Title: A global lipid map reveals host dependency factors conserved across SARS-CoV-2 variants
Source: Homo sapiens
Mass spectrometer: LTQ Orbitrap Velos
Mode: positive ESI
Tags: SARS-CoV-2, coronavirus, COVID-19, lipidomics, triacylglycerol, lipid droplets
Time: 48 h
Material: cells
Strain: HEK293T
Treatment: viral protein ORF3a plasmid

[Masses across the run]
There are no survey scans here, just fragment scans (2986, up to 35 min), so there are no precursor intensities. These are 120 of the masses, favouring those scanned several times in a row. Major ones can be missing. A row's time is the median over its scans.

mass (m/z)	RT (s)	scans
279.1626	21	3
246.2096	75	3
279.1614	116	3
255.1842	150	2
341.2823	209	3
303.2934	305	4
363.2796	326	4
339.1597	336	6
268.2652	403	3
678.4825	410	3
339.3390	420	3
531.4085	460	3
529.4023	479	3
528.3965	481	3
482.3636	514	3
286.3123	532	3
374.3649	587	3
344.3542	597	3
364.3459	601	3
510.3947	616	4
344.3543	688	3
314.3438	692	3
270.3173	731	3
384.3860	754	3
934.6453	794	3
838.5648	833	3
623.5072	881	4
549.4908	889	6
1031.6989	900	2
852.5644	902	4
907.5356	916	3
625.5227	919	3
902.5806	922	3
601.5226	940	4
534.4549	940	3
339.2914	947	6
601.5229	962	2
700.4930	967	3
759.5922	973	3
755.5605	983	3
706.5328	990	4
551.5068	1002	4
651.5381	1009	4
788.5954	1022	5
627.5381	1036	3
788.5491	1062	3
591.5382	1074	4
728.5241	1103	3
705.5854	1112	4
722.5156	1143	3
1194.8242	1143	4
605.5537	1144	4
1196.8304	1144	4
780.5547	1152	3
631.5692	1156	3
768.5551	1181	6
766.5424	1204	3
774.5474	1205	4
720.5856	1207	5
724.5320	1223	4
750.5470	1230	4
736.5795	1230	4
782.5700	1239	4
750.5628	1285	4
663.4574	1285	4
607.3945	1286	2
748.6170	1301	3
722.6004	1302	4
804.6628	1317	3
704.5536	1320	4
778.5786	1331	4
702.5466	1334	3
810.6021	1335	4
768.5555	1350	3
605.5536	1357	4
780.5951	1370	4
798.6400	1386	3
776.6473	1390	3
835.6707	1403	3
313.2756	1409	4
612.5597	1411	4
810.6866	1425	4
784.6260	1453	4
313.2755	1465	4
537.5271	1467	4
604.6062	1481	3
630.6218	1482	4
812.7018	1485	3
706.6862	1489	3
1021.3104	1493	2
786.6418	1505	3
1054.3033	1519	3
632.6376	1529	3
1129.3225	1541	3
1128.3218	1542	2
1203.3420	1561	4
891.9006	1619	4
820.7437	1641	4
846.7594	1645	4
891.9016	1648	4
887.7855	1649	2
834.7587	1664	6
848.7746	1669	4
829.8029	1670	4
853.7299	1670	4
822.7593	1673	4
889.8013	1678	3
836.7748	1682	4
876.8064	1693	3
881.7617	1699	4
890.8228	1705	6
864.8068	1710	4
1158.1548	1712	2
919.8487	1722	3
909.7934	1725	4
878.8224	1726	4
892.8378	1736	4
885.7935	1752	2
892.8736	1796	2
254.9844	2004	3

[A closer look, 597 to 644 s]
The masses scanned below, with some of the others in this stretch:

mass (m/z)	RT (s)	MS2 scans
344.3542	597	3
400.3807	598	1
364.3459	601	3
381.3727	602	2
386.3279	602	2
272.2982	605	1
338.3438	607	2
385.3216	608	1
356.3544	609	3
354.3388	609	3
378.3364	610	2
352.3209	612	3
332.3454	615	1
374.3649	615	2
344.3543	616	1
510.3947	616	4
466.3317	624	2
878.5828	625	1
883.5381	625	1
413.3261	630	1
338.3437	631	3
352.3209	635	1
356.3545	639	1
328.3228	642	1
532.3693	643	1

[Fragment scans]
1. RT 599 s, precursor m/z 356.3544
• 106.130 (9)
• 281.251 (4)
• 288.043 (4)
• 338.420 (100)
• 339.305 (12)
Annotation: Ion formula C22H46NO2+; adduct and structure open. Some main peaks are unassigned, so the spectrum may be mixed.

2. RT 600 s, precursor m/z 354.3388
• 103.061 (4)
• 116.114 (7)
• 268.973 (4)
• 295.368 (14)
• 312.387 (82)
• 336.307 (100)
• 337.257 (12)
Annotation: Ion formula probably C22H44NO2+. A better scan would help confirm this. Some main peaks are unassigned, so the spectrum may be mixed.

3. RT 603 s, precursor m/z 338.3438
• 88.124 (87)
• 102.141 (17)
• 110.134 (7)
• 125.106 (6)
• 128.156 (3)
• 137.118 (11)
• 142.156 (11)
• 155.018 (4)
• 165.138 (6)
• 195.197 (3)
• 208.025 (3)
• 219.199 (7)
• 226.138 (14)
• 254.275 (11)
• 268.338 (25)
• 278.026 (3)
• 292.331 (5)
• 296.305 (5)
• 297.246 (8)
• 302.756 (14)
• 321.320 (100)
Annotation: Ion formula C22H44NO+; adduct and structure open. A better scan would help confirm this. Some main peaks are unassigned, so the spectrum may be mixed.

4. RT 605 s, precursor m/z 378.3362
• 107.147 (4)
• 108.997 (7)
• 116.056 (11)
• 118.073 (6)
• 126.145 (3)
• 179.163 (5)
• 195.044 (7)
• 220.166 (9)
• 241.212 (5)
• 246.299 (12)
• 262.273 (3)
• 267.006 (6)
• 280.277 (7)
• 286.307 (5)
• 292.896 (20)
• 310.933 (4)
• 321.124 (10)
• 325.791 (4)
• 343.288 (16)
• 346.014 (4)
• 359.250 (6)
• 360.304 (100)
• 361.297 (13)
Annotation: Ion formula C22H45NNaO2+; adduct and structure open. This ion alone may not settle the call. Some main peaks are unassigned, so the spectrum may be mixed.

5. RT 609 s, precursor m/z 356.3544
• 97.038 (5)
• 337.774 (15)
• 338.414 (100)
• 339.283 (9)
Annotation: Ion formula C22H46NO2+; adduct and structure open. Some main peaks are unassigned, so the spectrum may be mixed.

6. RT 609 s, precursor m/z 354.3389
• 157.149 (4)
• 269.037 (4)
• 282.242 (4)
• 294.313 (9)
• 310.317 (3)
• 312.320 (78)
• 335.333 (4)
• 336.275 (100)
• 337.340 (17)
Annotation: Ion formula C22H44NO2+; adduct and structure open. A better scan would help confirm this. Some main peaks are unassigned, so the spectrum may be mixed.

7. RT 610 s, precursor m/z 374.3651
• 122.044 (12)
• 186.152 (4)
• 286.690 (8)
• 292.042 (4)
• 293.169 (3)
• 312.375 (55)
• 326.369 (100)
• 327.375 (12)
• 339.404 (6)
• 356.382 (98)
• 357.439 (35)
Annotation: Ion formula probably C22H48NO3+. Some main peaks are unassigned, so the spectrum may be mixed.

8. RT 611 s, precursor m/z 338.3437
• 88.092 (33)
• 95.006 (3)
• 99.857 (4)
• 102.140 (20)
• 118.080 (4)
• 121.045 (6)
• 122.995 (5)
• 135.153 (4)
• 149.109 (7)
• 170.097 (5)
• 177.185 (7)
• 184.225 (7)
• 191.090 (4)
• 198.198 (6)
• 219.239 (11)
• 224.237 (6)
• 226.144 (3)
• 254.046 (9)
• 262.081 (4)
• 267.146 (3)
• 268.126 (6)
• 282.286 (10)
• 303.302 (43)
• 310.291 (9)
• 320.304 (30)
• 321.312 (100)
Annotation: Ion formula C22H44NO+; adduct and structure open. A better scan would help confirm this.

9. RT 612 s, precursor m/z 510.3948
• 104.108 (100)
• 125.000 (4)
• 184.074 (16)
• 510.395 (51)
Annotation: Likely the lipid LPC O-18:0 (C26H56NO6P, [M+H]+).
Annotated peaks: 104.108 C5H14NO+; 184.074 C5H15NO4P+; 510.395 C26H57NO6P+ precursor

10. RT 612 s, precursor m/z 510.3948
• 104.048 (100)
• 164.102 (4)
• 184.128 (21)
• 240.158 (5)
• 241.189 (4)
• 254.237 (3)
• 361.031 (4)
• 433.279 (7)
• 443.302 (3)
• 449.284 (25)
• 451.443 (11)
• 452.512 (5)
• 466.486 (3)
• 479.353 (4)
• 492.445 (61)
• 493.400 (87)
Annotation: Ion formula probably C26H57NO6P+. Some main peaks are unassigned, so the spectrum may be mixed.

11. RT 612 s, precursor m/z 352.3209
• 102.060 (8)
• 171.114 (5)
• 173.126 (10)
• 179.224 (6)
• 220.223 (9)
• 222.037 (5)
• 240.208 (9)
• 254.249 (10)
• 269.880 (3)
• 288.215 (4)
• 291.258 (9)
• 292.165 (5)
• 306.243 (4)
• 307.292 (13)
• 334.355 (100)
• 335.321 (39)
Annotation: Ion formula probably C20H43NNaO2+. This ion alone may not settle the call. Some main peaks are unassigned, so the spectrum may be mixed.

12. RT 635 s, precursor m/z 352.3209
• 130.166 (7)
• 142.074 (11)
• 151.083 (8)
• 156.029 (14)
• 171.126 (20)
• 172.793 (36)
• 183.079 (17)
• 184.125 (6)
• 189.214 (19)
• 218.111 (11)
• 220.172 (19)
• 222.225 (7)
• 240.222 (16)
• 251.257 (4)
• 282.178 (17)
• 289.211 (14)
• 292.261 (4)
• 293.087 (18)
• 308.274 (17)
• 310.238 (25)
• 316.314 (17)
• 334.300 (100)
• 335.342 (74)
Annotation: Ion formula probably C20H43NNaO2+. This ion alone may not settle the call. Some main peaks are unassigned, so the spectrum may be mixed.

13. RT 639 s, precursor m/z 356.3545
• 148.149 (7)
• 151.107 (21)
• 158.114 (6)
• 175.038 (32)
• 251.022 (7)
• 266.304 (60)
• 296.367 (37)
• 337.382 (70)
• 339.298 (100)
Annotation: Ion formula C22H46NO2+; adduct and structure open.

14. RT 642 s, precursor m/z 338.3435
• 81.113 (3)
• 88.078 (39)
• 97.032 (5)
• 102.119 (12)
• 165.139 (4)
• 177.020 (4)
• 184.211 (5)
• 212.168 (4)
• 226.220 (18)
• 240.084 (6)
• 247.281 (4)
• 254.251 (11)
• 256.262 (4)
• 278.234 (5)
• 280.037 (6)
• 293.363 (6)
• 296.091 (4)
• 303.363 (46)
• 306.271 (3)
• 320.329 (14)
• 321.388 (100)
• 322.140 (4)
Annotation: Ion formula probably C22H44NO+. A better scan would help confirm this. Some main peaks are unassigned, so the spectrum may be mixed.

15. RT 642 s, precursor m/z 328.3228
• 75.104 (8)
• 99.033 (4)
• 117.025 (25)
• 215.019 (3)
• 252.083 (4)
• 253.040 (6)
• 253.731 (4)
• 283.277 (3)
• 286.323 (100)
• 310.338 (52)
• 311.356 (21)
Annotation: Ion formula C20H42NO2+; adduct and structure open.

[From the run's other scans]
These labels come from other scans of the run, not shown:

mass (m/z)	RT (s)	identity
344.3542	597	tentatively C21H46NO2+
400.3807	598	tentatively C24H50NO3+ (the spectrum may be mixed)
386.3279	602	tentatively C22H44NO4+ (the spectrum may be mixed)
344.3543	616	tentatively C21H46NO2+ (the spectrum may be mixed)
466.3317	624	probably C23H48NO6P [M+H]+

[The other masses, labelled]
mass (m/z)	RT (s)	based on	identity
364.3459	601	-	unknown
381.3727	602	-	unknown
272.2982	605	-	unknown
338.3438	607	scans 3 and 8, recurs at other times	probably C22H44NO+ (the spectrum may be mixed) (perhaps background, or a peak's tail)
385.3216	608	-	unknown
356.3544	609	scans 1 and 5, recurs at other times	probably C22H46NO2+ (the spectrum may be mixed) (perhaps background, or a peak's tail)
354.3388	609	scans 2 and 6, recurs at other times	tentatively C22H44NO2+ (the spectrum may be mixed) (perhaps background, or a peak's tail)
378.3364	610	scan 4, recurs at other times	probably C22H45NNaO2+ (the spectrum may be mixed) (perhaps background, or a peak's tail)
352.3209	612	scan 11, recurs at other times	tentatively C20H43NNaO2+ (the spectrum may be mixed) (perhaps background, or a peak's tail)
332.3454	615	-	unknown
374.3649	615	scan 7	tentatively C22H48NO3+ (the spectrum may be mixed)
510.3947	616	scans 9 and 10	likely LPC O-18:0, C26H56NO6P [M+H]+
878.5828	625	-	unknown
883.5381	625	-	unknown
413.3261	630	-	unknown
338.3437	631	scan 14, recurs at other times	tentatively C22H44NO+ (the spectrum may be mixed) (perhaps background, or a peak's tail)
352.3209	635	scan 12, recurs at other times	tentatively C20H43NNaO2+ (the spectrum may be mixed) (perhaps background, or a peak's tail)
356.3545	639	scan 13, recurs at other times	probably C22H46NO2+ (perhaps background, or a peak's tail)
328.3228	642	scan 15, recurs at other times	probably C20H42NO2+ (perhaps background, or a peak's tail)
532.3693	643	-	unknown